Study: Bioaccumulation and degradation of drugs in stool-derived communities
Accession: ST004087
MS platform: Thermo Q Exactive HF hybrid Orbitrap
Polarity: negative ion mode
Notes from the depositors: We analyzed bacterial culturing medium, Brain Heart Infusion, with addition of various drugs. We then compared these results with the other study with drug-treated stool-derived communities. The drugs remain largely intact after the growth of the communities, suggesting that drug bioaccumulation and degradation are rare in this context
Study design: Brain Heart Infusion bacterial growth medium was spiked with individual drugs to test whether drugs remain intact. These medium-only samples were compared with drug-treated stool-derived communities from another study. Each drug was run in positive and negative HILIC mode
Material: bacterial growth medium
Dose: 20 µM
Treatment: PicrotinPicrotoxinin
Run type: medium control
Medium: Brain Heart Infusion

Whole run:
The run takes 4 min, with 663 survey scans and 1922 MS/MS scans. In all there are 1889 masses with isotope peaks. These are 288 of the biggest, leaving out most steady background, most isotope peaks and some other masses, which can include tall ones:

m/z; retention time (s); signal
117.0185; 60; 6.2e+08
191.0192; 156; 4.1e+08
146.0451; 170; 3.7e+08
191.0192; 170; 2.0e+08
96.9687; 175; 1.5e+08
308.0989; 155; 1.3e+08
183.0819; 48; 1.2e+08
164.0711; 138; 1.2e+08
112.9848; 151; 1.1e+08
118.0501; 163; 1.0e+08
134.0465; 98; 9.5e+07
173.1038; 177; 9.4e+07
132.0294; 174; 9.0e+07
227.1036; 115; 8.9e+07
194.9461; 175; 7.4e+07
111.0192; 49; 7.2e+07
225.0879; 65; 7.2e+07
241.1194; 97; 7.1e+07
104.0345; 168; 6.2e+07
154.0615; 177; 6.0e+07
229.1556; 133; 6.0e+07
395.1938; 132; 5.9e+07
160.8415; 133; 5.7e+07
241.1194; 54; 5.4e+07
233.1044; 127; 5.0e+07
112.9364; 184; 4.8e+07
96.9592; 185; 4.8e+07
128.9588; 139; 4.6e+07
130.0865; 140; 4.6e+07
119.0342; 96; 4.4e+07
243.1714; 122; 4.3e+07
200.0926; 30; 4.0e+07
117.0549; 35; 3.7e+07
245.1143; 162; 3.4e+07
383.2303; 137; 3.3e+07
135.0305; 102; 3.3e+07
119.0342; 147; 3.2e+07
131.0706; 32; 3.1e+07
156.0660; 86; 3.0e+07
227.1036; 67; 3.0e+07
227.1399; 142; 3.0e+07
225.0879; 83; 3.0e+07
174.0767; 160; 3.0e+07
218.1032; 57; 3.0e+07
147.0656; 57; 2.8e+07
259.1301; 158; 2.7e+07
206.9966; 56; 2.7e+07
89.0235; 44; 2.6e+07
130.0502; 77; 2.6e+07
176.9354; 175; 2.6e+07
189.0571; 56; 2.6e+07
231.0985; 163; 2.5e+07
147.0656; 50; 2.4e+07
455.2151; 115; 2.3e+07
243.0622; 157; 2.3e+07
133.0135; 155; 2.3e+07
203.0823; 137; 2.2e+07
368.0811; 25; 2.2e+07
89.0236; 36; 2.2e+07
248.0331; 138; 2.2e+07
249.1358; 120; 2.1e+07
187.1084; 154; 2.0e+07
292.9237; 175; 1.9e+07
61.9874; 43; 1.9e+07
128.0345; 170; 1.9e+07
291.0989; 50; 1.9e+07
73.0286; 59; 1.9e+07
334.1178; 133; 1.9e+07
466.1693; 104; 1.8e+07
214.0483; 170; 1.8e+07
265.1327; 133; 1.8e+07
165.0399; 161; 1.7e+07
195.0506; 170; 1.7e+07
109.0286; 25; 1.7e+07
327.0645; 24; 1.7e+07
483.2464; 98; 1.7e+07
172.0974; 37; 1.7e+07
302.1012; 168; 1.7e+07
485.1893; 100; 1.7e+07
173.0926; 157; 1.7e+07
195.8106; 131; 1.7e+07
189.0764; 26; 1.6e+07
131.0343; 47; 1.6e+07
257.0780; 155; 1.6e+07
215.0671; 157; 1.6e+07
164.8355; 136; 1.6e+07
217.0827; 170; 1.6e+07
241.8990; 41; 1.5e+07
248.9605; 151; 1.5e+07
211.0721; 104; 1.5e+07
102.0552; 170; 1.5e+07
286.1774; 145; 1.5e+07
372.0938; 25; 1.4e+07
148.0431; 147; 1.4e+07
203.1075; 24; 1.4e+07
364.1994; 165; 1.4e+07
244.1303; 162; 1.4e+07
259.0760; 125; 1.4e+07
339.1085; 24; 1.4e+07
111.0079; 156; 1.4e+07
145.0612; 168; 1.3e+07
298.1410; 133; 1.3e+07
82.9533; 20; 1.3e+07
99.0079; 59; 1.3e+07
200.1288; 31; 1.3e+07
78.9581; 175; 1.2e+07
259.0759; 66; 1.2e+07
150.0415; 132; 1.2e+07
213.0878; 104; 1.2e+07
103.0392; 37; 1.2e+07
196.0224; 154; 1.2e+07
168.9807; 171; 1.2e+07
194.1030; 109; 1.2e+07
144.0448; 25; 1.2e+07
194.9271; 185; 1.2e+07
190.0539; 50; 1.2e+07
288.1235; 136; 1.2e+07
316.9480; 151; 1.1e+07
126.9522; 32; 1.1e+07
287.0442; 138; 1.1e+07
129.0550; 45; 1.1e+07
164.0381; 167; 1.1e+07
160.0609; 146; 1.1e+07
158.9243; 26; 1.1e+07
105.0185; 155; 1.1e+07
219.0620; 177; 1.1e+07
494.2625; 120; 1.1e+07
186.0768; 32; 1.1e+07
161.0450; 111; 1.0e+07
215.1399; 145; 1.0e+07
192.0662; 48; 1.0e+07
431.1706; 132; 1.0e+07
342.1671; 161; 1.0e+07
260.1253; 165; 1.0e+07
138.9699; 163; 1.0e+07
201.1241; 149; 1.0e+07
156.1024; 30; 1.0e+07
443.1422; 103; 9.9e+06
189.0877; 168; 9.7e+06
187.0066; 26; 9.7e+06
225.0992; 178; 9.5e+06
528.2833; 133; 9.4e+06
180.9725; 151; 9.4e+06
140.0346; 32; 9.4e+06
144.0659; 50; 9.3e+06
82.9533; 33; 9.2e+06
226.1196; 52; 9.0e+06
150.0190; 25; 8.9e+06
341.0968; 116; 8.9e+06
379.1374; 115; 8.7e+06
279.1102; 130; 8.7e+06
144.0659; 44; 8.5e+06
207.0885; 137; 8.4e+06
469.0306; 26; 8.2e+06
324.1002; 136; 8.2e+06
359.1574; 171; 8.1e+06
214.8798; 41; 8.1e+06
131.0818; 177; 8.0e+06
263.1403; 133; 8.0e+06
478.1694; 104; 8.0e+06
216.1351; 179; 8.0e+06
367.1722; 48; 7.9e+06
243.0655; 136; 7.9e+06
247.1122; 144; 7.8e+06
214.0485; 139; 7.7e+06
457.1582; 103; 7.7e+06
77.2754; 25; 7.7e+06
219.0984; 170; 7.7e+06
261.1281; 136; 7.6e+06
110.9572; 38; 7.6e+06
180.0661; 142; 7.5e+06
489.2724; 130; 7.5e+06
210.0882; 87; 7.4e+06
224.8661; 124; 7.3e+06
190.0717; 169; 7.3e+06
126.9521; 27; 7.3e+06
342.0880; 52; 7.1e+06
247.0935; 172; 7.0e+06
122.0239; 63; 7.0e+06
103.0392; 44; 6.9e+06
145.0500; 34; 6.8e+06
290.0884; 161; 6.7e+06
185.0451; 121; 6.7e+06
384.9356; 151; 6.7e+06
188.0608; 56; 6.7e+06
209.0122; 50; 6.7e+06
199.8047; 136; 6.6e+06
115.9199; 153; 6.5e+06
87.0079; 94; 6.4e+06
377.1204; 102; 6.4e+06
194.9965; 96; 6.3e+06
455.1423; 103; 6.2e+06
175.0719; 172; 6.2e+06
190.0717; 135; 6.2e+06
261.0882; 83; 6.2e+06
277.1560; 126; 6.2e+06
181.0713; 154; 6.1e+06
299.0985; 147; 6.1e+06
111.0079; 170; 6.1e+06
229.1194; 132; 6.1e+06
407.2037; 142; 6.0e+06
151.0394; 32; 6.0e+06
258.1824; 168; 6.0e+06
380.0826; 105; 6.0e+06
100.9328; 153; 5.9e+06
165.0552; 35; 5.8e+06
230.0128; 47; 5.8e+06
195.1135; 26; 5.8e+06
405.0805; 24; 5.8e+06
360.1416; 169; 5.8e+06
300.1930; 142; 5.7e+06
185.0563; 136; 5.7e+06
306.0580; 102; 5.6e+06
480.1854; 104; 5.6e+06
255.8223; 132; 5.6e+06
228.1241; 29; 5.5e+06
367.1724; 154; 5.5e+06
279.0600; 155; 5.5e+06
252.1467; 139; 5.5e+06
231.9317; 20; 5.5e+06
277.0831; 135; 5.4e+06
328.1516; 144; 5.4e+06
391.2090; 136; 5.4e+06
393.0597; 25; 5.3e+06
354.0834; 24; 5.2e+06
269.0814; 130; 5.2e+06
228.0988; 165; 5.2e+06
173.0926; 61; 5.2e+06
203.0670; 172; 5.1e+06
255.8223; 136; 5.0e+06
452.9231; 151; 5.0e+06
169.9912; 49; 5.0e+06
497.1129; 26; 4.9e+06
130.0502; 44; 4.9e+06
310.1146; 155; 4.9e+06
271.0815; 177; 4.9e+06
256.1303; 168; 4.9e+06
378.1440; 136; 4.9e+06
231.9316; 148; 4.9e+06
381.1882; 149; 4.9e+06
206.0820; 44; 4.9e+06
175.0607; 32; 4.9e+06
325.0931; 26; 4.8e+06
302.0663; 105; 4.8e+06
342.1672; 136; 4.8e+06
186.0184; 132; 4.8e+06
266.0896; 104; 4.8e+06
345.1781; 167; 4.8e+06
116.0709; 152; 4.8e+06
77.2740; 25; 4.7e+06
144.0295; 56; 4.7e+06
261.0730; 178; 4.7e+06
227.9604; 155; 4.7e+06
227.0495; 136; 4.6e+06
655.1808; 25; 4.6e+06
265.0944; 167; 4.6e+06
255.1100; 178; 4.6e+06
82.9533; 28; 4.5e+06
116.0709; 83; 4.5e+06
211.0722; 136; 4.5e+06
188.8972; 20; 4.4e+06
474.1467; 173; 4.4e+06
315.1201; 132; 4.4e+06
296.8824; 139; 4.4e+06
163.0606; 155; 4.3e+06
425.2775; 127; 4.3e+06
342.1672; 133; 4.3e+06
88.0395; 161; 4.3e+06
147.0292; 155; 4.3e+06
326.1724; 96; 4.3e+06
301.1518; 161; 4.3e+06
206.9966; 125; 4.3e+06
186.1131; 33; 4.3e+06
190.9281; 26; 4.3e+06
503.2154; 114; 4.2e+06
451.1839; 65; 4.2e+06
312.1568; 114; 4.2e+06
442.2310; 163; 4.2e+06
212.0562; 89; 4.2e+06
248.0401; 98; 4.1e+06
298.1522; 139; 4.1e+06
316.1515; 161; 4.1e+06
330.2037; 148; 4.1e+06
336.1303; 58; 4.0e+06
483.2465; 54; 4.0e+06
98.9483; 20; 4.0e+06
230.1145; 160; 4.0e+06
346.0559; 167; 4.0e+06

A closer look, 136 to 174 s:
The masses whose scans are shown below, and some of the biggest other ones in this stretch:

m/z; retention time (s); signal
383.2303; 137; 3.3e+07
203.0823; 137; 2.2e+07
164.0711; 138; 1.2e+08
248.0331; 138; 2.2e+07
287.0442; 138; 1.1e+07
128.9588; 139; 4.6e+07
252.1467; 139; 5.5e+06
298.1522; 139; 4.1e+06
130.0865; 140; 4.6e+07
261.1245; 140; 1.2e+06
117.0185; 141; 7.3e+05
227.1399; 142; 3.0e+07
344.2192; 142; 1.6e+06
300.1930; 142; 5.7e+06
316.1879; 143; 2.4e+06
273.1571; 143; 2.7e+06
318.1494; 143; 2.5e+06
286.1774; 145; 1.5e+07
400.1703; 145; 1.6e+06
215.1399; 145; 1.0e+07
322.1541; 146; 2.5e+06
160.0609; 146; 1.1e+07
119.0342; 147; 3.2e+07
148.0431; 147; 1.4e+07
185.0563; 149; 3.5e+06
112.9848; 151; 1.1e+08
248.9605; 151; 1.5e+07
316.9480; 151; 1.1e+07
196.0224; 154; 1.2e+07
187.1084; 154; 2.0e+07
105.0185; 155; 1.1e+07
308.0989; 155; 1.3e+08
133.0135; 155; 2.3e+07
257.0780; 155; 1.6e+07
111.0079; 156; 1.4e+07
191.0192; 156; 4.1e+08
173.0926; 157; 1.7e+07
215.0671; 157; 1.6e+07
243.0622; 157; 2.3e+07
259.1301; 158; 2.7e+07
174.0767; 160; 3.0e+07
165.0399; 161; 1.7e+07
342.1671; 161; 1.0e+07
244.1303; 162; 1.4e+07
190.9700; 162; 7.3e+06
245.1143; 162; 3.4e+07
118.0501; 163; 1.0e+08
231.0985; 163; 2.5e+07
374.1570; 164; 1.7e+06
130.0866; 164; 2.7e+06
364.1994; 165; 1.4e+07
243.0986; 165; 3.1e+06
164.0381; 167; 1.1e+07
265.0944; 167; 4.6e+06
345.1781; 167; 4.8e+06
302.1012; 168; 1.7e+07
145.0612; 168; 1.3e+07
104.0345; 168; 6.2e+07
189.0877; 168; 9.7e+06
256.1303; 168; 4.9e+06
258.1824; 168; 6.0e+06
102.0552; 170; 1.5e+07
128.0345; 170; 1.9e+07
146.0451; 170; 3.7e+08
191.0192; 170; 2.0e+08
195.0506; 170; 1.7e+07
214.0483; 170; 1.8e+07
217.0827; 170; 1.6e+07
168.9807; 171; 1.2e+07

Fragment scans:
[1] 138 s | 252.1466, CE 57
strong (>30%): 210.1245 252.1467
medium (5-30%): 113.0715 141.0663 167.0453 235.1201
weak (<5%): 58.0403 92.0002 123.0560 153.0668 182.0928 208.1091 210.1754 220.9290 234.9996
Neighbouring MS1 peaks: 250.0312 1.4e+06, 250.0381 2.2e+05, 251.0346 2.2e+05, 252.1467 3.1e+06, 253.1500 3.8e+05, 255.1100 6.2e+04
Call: Assigned product ions: 235.1201 C11H15N4O2-, 210.1245 C10H16N3O2-, 141.0663 C6H9N2O2-, 113.0715 C5H9N2O-. Tentatively Verpacamide A, NC(N)=NCCCC1NC(=O)C2CCCN2C1=O or a related isomer (C11H19N5O2, [M-H]-). (p = 0.62)

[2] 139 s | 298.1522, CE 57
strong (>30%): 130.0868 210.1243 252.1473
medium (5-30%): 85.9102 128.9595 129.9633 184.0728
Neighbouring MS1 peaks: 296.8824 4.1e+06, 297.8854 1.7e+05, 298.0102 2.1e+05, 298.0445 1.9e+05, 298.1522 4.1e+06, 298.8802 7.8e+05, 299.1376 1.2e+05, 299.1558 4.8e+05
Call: Comes out with scan 1, and the two masses fit one molecule, C11H19N5O2, as [M-H]- there and [M+HCOO]- here. The ion is then C12H20N5O4-.

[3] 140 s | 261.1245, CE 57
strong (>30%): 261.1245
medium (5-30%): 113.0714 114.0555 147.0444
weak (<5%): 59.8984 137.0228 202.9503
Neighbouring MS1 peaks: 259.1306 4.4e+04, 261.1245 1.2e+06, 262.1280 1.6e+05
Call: Assigned product ions: 147.0444 C9H7O2-, 114.0555 C5H8NO2-, 113.0714 C5H9N2O-. The ion is C14H17N2O3-. (p = 0.99)

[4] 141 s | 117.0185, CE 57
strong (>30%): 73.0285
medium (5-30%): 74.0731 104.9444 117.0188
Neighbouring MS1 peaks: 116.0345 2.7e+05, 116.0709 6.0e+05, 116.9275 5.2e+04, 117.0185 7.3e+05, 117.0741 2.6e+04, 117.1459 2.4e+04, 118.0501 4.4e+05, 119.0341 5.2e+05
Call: The ion is C4H5O4-. (p = 0.92)

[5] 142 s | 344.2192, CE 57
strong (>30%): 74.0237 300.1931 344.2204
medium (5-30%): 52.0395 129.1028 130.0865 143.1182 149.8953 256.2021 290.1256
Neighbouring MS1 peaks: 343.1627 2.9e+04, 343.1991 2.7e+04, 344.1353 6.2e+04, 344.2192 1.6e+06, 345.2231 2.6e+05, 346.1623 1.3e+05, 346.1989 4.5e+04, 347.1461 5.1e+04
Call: Assigned ions: 300.1931 C14H26N3O4-, 256.2021 C13H26N3O2-, 143.1182 C7H15N2O-, 130.0865 C6H12NO2-, 129.1028 C6H13N2O-, 74.0237 C2H4NO2-. C16H30N3O5-; most likely C16H31N3O5 as [M-H]-. No structure assigned. (p = 0.99).
Chance of each structure for C16H31N3O5 [M-H]-:
Ile-Ile-Thr, CCC(C)C(N)C(=O)NC(C(=O)NC(C(=O)O)C(C)O)C(C)CC, p=8%
Ile-Leu-Thr, CCC(C)C(N)C(=O)NC(CC(C)C)C(=O)NC(C(=O)O)C(C)O, p=5%
Leu-Leu-Thr, CC(C)CC(N)C(=O)NC(CC(C)C)C(=O)NC(C(=O)O)C(C)O, p=5%
Leu-Ile-Thr, CCC(C)C(NC(=O)C(N)CC(C)C)C(=O)NC(C(=O)O)C(C)O, p=5%
none of these, p=77%

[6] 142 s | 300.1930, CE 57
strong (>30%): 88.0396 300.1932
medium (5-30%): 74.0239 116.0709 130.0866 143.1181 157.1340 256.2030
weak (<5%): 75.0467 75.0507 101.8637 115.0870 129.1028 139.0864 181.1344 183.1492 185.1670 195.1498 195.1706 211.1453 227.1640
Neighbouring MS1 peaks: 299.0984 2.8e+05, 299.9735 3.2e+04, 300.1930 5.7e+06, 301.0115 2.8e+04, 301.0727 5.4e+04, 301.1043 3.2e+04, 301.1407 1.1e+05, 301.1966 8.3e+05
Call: Fragments: 143.1181 C7H15N2O-, 88.0396 C3H6NO2-. C14H26N3O4-; most likely C14H27N3O4 as [M-H]-. No structure assigned. (p = 1.00).
Chance of each structure for C14H27N3O4 [M-H]-:
Leu-Val-Ala, CC(C)CC(N)C(=O)NC(C(=O)NC(C)C(=O)O)C(C)C, p=9%
Ile-Val-Ala, CCC(C)C(N)C(=O)NC(C(=O)NC(C)C(=O)O)C(C)C, p=3%
none of these, p=88%

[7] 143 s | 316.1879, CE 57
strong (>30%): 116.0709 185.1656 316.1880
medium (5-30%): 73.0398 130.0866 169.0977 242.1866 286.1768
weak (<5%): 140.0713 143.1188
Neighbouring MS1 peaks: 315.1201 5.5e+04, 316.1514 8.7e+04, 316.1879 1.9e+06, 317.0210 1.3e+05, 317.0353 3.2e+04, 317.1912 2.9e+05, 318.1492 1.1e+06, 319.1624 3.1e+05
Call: Assigned product ions: 286.1768 C13H24N3O4-, 242.1866 C12H24N3O2-, 185.1656 C10H21N2O-, 130.0866 C6H12NO2-, 116.0709 C5H10NO2-, 73.0398 C2H5N2O-. C14H26N3O5-; most likely C14H27N3O5 as [M-H]-. No structure assigned. (p = 0.99).
Chance of each structure for C14H27N3O5 [M-H]-:
Ser-Ile-Val, CCC(C)C(NC(=O)C(N)CO)C(=O)NC(C(=O)O)C(C)C, p=17%
Ser-Leu-Val, CC(C)CC(NC(=O)C(N)CO)C(=O)NC(C(=O)O)C(C)C, p=16%
none of these, p=67%

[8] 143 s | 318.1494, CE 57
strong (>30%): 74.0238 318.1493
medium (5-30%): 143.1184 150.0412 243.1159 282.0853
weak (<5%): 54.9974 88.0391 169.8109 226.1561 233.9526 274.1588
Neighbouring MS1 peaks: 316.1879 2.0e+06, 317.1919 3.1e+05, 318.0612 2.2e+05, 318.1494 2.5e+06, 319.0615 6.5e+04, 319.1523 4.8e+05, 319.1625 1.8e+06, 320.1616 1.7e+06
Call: Assigned ions: 243.1159 C11H19N2O2S-, 143.1184 C7H15N2O-, 74.0238 C2H4NO2-. The ion is C13H24N3O4S-. (p = 0.99) Likely class: Carboxylic acids and derivatives.

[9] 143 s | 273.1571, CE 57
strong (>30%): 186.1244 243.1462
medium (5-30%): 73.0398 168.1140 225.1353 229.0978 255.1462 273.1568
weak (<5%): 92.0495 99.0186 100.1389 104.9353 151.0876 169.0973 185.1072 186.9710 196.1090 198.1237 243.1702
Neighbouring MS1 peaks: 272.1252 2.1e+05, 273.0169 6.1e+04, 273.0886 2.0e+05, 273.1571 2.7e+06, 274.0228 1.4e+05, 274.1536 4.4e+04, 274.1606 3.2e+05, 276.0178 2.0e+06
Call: Fragment formulas: 243.1462 C10H19N4O3-, 186.1244 C8H16N3O2-, 73.0398 C2H5N2O-. C11H21N4O4-; most likely C11H22N4O4 as [M-H]-. No structure assigned. (p = 0.97).
Chance of each structure for C11H22N4O4 [M-H]-:
CC(C)CC(NC(=O)C(N)CO)C(=O)NCC(N)=O, p=23%
CCC(C)C(NC(=O)C(N)CO)C(=O)NCC(N)=O (in silico), p=3%
none of these, p=74%

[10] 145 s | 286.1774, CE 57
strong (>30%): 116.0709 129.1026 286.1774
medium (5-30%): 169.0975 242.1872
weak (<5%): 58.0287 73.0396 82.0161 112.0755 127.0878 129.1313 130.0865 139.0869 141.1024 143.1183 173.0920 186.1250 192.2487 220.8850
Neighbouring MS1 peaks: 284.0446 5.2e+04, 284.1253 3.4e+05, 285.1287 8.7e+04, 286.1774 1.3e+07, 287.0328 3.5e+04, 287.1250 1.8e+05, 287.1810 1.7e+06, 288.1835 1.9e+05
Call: The ion is C13H24N3O4-. Possibly formed in the source. (p = 1.00)

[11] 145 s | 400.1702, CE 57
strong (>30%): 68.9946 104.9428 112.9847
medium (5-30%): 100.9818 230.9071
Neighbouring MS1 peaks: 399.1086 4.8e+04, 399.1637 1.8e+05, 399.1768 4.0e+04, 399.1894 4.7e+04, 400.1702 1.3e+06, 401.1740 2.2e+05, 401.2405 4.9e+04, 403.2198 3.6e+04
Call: Appears at about the same time as scan 10, and together they fit one molecule, C13H25N3O4, as [M-H]- there and [M+CF3COO]- here. That would make the ion C15H25F3N3O6-.

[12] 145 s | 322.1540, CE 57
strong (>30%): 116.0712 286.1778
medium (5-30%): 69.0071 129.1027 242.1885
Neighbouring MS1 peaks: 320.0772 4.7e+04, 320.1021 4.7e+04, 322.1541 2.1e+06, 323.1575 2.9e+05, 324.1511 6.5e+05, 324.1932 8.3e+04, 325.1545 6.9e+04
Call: Comes out with scan 11, and together they fit one molecule, C13H25N3O4, as [M+CF3COO]- there and [M+Cl]- here. The ion is then C13H25ClN3O4-.
Chance of each structure for C13H25N3O4 [M+Cl]-:
Ile-Gly-Val, CCC(C)C(N)C(=O)NCC(=O)NC(C(=O)O)C(C)C, p=11%
Leu-Gly-Val, CC(C)CC(N)C(=O)NCC(=O)NC(C(=O)O)C(C)C, p=10%
none of these, p=79%

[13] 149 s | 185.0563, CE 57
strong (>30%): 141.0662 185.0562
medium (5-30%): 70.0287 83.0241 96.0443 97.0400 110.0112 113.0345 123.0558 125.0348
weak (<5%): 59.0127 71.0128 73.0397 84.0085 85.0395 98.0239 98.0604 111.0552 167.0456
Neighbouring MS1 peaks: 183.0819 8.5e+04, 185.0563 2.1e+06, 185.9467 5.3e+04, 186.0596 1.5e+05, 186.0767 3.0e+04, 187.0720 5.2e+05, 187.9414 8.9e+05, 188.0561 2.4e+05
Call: Assigned product ions: 141.0662 C6H9N2O2-, 97.0400 C4H5N2O-. The ion is C7H9N2O4-. (p = 1.00)

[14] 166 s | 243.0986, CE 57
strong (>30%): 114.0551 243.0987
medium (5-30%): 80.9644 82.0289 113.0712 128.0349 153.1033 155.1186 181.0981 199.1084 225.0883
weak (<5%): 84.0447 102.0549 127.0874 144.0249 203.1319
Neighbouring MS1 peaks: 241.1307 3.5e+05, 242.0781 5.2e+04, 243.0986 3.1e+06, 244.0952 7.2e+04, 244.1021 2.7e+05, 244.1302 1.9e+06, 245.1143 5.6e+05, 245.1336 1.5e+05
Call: Peaks explained: 199.1084 C9H15N2O3-, 114.0551 C5H8NO2-, 113.0712 C5H9N2O-. Tentatively Prolylglutamic acid, O=C(O)CCC(NC(=O)C1CCCN1)C(=O)O or a related isomer (C10H16N2O5, [M-H]-). (p = 0.60)

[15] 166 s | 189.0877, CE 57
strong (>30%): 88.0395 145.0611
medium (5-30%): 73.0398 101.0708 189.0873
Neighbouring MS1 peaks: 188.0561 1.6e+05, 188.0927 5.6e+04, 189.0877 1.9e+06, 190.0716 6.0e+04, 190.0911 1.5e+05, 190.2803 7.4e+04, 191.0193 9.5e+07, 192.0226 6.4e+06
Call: Fragment formulas: 145.0611 C5H9N2O3-, 101.0708 C4H9N2O-, 88.0395 C3H6NO2-, 73.0398 C2H5N2O-. Tentatively H-thr-ala-oh, CC(NC(=O)C(N)C(C)O)C(=O)O or a related isomer (C7H14N2O4, [M-H]-). (p = 0.57) Likely class: Carboxylic acids and derivatives.

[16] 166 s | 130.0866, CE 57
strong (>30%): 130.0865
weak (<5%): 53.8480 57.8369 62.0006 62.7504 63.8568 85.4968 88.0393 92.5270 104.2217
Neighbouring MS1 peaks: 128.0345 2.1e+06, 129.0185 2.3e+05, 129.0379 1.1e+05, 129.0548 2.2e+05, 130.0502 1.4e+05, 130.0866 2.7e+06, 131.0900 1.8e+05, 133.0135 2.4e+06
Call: Ion formula probably C6H12NO2-. A better scan would help confirm this.

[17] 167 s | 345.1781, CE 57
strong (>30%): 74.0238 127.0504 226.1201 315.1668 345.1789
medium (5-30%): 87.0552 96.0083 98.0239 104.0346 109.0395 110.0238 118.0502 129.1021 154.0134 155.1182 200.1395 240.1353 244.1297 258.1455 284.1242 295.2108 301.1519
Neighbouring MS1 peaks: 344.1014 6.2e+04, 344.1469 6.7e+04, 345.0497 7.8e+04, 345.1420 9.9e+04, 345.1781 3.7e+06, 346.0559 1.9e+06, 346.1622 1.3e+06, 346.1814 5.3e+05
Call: Reads as magnesium adduct ion (MgC18H27NO4-). (p = 0.54)

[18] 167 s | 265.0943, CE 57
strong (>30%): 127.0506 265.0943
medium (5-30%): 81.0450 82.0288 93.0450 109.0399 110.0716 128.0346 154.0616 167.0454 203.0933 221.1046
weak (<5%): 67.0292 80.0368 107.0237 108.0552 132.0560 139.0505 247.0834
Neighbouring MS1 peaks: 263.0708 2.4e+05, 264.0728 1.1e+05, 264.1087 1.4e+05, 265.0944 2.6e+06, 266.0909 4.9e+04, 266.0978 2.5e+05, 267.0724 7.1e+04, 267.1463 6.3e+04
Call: [M-H]- of C11H14N4O4; probably O=C1CCC(C(=O)NC(Cc2cnc[nH]2)C(=O)O)N1 or a near isomer. (p = 0.71)

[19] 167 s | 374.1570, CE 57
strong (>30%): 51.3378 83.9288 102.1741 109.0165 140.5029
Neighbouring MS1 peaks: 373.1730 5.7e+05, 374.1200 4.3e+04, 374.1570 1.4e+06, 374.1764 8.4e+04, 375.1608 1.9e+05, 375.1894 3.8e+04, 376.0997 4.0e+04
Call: The ion is C15H24N3O8-. A better scan would help confirm this. Some main peaks are unassigned, so the spectrum may be mixed.

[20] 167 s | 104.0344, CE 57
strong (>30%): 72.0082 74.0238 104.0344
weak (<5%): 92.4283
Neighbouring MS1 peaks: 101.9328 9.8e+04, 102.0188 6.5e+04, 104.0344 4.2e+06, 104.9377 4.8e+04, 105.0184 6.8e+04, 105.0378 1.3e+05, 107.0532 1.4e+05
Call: [M-H]- of C3H7NO3, probably SERINE, NC(CO)C(=O)O. (p = 0.86). Likely class: Carboxylic acids and derivatives. A better scan would help confirm this.
Chance of each structure for C3H7NO3 [M-H]-:
SERINE, NC(CO)C(=O)O, p=86%
none of these, p=14%

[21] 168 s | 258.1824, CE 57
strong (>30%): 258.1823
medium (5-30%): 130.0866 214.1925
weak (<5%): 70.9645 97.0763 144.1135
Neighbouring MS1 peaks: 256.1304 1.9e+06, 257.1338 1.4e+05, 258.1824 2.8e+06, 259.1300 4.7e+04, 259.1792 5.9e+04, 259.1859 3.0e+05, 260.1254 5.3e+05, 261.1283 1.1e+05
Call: Peaks explained: 214.1925 C11H24N3O-, 130.0866 C6H12NO2-, 97.0763 C5H9N2-. [M-H]- of C12H25N3O3; probably H-Lys-Leu-OH, CC(C)CC(NC(=O)C(N)CCCCN)C(=O)O or a near isomer. (p = 0.72). Likely class: Carboxylic acids and derivatives.
Chance of each structure for C12H25N3O3 [M-H]-:
H-Lys-Leu-OH, CC(C)CC(NC(=O)C(N)CCCCN)C(=O)O, p=38%
Lysyl-Isoleucine, CCC(C)C(NC(=O)C(N)CCCCN)C(=O)O, p=14%
none of these, p=48%

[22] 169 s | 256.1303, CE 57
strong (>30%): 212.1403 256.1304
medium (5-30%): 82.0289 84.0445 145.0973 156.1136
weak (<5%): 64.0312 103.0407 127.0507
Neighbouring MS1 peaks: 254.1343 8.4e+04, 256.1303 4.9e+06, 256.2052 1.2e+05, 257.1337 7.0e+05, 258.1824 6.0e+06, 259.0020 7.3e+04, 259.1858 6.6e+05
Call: Assigned product ions: 212.1403 C10H18N3O2-, 156.1136 C7H14N3O-, 145.0973 C6H13N2O2-, 127.0507 C5H7N2O2-, 84.0445 C4H6NO-, 82.0289 C4H4NO-. [M-H]- of C11H19N3O4; probably PyroGlu-Lys, NCCCCC(NC(=O)C1CCC(=O)N1)C(=O)O or a near isomer. (p = 0.70)

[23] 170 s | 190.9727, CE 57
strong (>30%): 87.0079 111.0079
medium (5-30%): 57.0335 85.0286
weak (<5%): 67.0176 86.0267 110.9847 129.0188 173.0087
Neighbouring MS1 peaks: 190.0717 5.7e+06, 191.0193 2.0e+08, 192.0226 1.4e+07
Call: Unassigned. The spectrum may be mixed.

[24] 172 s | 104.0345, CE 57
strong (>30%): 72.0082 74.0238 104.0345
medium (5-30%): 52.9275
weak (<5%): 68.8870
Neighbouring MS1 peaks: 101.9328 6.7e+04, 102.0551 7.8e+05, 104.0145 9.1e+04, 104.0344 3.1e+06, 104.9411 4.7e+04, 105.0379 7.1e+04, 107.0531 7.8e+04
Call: Assigned product ions: 74.0238 C2H4NO2-, 72.0082 C2H2NO2-. C3H6NO3-; most likely C3H7NO3 as [M-H]-. No structure assigned. (p = 0.73).
Chance of each structure for C3H7NO3 [M-H]-:
SERINE, NC(CO)C(=O)O, p=11%
2,3-dihydroxypropanamide, NC(=O)C(O)CO, p=5%
none of these, p=84%

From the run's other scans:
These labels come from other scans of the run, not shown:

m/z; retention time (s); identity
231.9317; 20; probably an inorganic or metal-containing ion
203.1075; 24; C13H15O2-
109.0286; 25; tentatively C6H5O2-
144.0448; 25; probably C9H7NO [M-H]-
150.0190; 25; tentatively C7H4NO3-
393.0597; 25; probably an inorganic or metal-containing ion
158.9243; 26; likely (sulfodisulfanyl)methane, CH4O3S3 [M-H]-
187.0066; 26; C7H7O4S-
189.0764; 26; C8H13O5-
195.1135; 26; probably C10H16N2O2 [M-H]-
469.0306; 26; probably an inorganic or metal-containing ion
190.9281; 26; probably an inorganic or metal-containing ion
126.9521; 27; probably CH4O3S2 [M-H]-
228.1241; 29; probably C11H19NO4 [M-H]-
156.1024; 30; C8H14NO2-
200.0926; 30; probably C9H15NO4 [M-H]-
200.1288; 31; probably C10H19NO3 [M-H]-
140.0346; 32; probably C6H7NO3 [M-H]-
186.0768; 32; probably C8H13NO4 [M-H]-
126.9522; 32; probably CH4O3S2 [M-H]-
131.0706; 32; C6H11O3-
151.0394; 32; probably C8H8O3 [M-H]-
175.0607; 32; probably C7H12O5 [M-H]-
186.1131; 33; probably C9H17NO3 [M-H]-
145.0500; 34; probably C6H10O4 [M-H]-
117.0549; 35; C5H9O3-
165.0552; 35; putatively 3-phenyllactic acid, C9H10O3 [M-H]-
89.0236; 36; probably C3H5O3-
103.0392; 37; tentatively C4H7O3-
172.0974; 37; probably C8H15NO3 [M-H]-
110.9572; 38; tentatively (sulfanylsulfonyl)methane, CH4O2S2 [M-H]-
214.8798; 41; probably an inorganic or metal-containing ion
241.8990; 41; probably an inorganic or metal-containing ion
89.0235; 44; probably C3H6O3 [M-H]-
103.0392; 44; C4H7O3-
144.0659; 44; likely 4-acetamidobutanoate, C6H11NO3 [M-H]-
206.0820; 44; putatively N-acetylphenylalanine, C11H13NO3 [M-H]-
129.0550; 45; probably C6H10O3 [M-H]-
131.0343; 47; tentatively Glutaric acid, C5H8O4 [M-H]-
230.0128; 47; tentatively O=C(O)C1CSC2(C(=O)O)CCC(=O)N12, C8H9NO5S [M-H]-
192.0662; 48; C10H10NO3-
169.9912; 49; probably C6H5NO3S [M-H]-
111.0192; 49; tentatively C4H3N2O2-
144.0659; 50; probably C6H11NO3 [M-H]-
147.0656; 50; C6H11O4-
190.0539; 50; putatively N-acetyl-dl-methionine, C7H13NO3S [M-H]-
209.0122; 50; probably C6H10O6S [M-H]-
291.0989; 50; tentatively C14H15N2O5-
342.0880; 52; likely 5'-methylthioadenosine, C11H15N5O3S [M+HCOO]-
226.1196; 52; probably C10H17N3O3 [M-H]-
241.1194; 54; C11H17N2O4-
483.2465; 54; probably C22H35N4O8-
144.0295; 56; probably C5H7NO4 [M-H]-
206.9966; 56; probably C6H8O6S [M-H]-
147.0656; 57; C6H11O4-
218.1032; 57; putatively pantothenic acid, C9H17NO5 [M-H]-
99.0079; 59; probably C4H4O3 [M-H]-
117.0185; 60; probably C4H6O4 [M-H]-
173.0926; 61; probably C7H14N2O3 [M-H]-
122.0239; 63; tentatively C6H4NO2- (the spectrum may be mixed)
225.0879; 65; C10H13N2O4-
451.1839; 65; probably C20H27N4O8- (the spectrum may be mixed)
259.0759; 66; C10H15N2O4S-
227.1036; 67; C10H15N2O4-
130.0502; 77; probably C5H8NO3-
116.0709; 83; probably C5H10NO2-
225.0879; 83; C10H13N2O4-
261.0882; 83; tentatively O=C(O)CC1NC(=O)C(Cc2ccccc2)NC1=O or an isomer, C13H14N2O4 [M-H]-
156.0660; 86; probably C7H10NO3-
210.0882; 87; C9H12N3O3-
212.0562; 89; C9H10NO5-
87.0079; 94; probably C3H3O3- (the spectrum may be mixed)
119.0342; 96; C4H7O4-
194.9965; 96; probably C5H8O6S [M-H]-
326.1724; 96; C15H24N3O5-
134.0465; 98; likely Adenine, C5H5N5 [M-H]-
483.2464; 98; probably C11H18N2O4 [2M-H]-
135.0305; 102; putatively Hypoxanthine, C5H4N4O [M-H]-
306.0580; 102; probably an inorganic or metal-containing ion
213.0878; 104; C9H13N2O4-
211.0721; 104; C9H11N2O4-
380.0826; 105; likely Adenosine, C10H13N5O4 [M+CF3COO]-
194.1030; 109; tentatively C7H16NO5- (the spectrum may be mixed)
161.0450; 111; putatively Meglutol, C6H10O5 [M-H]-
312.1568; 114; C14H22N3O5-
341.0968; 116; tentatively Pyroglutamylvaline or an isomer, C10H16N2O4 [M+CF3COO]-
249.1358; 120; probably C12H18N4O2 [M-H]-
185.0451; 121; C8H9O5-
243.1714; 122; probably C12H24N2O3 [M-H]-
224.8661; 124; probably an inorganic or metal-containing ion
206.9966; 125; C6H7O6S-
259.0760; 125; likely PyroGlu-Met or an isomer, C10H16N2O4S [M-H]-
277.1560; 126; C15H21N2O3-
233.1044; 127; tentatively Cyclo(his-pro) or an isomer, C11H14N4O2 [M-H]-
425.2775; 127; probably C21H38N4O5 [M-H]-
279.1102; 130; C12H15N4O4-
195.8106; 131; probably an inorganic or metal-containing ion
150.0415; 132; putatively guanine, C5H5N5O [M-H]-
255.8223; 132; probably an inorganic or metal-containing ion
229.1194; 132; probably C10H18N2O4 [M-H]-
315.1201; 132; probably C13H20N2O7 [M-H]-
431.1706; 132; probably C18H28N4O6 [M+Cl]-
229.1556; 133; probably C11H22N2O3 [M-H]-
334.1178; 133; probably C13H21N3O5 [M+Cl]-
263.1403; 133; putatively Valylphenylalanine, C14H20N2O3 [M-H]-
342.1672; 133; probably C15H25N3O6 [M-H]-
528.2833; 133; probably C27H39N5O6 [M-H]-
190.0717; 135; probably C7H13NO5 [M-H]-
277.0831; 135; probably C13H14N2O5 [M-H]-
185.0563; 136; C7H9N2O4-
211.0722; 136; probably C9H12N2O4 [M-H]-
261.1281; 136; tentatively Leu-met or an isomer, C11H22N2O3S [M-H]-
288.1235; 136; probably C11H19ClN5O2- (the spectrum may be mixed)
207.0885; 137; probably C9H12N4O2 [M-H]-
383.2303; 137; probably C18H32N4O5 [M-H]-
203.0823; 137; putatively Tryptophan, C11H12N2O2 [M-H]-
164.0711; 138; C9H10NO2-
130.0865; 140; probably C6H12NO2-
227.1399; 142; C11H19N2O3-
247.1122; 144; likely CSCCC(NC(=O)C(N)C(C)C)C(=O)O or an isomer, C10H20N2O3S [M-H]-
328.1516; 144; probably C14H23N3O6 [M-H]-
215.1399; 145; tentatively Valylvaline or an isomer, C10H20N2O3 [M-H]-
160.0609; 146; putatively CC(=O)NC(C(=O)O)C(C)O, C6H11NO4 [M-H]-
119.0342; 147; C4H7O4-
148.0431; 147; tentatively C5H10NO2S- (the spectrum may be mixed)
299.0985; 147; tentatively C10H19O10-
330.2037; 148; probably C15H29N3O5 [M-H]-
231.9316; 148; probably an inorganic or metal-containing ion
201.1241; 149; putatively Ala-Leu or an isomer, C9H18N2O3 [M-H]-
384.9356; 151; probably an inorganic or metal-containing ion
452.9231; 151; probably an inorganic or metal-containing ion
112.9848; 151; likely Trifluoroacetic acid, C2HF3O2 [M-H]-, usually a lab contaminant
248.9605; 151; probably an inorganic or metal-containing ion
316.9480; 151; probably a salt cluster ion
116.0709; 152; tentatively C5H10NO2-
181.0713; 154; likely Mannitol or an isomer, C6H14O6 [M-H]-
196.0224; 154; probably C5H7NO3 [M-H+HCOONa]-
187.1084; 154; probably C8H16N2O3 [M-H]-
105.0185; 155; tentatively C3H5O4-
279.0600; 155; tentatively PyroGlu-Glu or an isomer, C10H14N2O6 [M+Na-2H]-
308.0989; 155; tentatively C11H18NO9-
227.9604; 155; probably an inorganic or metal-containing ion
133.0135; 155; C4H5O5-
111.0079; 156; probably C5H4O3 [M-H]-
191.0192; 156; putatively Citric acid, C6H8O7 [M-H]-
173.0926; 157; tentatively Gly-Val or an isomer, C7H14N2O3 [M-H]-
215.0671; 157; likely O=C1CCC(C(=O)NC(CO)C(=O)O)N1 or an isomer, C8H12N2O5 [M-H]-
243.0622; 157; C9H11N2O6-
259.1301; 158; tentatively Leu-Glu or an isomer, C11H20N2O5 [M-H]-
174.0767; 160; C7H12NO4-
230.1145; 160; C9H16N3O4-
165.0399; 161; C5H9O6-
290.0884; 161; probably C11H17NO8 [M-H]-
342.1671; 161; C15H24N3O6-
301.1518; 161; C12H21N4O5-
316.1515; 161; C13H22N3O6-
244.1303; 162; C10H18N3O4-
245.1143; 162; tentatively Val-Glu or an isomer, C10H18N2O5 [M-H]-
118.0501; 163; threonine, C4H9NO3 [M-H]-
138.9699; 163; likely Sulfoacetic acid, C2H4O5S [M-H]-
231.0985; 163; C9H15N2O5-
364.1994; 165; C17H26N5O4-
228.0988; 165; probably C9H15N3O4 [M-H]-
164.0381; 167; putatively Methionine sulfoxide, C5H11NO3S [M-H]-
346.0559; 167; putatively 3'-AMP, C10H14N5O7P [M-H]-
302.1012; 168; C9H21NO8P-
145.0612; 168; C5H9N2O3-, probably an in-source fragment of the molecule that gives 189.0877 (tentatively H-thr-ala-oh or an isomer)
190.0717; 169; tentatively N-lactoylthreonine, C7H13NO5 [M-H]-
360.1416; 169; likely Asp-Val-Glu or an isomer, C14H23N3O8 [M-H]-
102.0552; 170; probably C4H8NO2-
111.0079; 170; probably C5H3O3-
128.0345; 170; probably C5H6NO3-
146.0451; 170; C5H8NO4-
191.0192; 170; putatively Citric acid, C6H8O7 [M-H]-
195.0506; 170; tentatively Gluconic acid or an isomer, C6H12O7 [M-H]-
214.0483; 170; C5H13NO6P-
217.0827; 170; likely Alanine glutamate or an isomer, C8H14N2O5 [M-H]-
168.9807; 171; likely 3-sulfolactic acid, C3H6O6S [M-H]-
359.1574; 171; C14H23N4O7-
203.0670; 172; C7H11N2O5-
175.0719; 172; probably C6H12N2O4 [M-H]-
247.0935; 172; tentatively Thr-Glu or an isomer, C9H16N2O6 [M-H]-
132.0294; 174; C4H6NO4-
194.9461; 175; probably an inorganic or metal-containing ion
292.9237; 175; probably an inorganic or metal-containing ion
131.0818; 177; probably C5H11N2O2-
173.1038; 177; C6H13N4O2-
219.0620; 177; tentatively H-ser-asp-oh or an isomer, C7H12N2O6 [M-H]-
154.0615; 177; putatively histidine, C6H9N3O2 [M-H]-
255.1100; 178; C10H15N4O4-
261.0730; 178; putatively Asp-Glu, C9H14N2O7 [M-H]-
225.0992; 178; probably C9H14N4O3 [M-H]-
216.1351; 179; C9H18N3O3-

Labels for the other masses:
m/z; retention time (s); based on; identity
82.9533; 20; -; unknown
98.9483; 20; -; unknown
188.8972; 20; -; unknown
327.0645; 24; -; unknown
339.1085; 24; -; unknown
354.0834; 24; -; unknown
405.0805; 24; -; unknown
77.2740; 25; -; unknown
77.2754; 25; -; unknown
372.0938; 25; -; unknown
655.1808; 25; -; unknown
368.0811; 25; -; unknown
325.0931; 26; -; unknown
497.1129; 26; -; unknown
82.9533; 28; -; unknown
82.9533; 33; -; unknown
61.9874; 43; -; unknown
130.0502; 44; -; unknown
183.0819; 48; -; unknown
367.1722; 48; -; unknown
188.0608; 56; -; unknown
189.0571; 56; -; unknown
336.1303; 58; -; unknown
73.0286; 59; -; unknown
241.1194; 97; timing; probably [M-H]- of the molecule that gives 483.2464 (C11H18N2O4)
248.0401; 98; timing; probably [M+CF3COO]- of the molecule that gives 134.0465 (likely Adenine)
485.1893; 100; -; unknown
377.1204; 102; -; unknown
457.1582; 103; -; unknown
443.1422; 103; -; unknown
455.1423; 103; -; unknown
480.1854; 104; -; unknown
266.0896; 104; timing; probably [M-H]- of the molecule that gives 380.0826 (likely Adenosine)
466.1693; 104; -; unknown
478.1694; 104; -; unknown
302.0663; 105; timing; probably [M+Cl]- of the molecule that gives 380.0826 (likely Adenosine)
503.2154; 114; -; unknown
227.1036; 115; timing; probably [M-H]- of the molecule that gives 341.0968 (tentatively Pyroglutamylvaline or an isomer)
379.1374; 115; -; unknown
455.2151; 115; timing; probably [2M-H]- of the molecule that gives 341.0968 (tentatively Pyroglutamylvaline or an isomer)
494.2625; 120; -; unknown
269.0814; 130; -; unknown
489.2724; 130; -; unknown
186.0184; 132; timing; probably [M+Cl]- of the molecule that gives 150.0415 (putatively guanine)
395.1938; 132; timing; probably [M-H]- of the molecule that gives 431.1706 (C18H28N4O6)
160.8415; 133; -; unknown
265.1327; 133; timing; probably [M+Cl]- of the molecule that gives 229.1556 (C11H22N2O3)
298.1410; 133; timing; probably [M-H]- of the molecule that gives 334.1178 (C13H21N3O5)
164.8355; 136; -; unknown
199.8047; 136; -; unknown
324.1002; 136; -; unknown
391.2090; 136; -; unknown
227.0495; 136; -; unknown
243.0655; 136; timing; probably [M+Cl]- of the molecule that gives 207.0885 (C9H12N4O2)
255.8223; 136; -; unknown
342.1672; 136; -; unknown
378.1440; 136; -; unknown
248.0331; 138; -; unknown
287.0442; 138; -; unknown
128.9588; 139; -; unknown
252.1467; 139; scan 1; tentatively Verpacamide A or an isomer, C11H19N5O2 [M-H]-
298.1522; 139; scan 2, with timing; probably [M+HCOO]- of the molecule that gives 252.1467 (tentatively Verpacamide A or an isomer)
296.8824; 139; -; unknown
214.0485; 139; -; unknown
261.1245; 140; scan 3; C14H17N2O3-
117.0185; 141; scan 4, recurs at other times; C4H5O4- (perhaps background, or a peak's tail)
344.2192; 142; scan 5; probably C16H31N3O5 [M-H]-
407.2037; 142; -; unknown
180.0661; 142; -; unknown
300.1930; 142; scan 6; probably C14H27N3O4 [M-H]-
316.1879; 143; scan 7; probably C14H27N3O5 [M-H]-
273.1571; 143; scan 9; probably C11H22N4O4 [M-H]-
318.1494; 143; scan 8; C13H24N3O4S-
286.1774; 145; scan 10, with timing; probably [M-H]- of the molecule that gives 322.1541 (C13H25N3O4)
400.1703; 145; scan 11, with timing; probably [M+CF3COO]- of the molecule that gives 322.1541 (C13H25N3O4)
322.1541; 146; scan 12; probably C13H25N3O4 [M+Cl]-
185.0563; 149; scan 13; C7H9N2O4-
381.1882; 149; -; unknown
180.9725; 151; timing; probably [M-H+HCOONa]- of the molecule that gives 112.9848 (likely Trifluoroacetic acid), usually a lab contaminant
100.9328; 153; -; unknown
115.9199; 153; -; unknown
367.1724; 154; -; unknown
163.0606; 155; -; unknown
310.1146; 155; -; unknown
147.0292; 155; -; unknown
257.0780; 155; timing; probably [M-H]- of the molecule that gives 279.0600 (tentatively PyroGlu-Glu or an isomer)
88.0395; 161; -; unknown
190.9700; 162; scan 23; unknown
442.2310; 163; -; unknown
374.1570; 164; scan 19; probably C15H24N3O8- (the spectrum may be mixed)
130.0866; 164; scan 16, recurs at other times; tentatively C6H12NO2- (perhaps background, or a peak's tail)
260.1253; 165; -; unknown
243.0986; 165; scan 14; tentatively Prolylglutamic acid or an isomer, C10H16N2O5 [M-H]-
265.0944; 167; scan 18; likely O=C1CCC(C(=O)NC(Cc2cnc[nH]2)C(=O)O)N1 or an isomer, C11H14N4O4 [M-H]-
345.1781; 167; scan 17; probably a magnesium adduct ion
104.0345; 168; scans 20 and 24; likely SERINE, C3H7NO3 [M-H]-
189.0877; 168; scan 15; tentatively H-thr-ala-oh or an isomer, C7H14N2O4 [M-H]-
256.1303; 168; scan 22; likely PyroGlu-Lys or an isomer, C11H19N3O4 [M-H]-
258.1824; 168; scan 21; likely H-Lys-Leu-OH or an isomer, C12H25N3O3 [M-H]-
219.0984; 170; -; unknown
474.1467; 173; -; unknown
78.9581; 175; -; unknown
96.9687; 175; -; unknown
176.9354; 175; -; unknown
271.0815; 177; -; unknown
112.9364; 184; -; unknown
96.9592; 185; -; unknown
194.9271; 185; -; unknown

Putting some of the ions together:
- At 98 s, 2 masses probably come from one molecule, likely Adenine (C5H5N5): 134.0465 [M-H]- and 248.0401 [M+CF3COO]-.
- At 98 s, 2 masses probably come from one molecule, C11H18N2O4: 483.2464 [2M-H]- and 241.1194 [M-H]-.
- At 105 s, 3 masses probably come from one molecule, likely Adenosine (C10H13N5O4): 380.0826 [M+CF3COO]-, 266.0896 [M-H]- and 302.0663 [M+Cl]-.
- At 116 s, 3 masses probably come from one molecule, tentatively Pyroglutamylvaline or an isomer (C10H16N2O4): 341.0968 [M+CF3COO]-, 227.1036 [M-H]- and 455.2151 [2M-H]-.
- At 132 s, 2 masses probably come from one molecule, putatively guanine (C5H5N5O): 150.0415 [M-H]- and 186.0184 [M+Cl]-.
- At 132 s, 2 masses probably come from one molecule, C18H28N4O6: 431.1706 [M+Cl]- and 395.1938 [M-H]-.
- At 133 s, 2 masses probably come from one molecule, C11H22N2O3: 229.1556 [M-H]- and 265.1327 [M+Cl]-.
- At 133 s, 2 masses probably come from one molecule, C13H21N3O5: 334.1178 [M+Cl]- and 298.1410 [M-H]-.
- At 137 s, 2 masses probably come from one molecule, C9H12N4O2: 207.0885 [M-H]- and 243.0655 [M+Cl]-.
- At 139 s, 2 masses probably come from one molecule, tentatively Verpacamide A or an isomer (C11H19N5O2): 252.1467 [M-H]- and 298.1522 [M+HCOO]-.
- At 146 s, 3 masses probably come from one molecule, C13H25N3O4: 322.1541 [M+Cl]-, 286.1774 [M-H]- and 400.1703 [M+CF3COO]-.
- At 151 s, 2 masses probably come from one molecule, likely Trifluoroacetic acid (C2HF3O2), usually a lab contaminant: 112.9848 [M-H]- and 180.9725 [M-H+HCOONa]-.
- At 155 s, 2 masses probably come from one molecule, tentatively PyroGlu-Glu or an isomer (C10H14N2O6): 279.0600 [M+Na-2H]- and 257.0780 [M-H]-.
- At 168 s, 2 masses probably come from one molecule, tentatively H-thr-ala-oh or an isomer (C7H14N2O4): 189.0877 [M-H]- and 145.0612 fragment.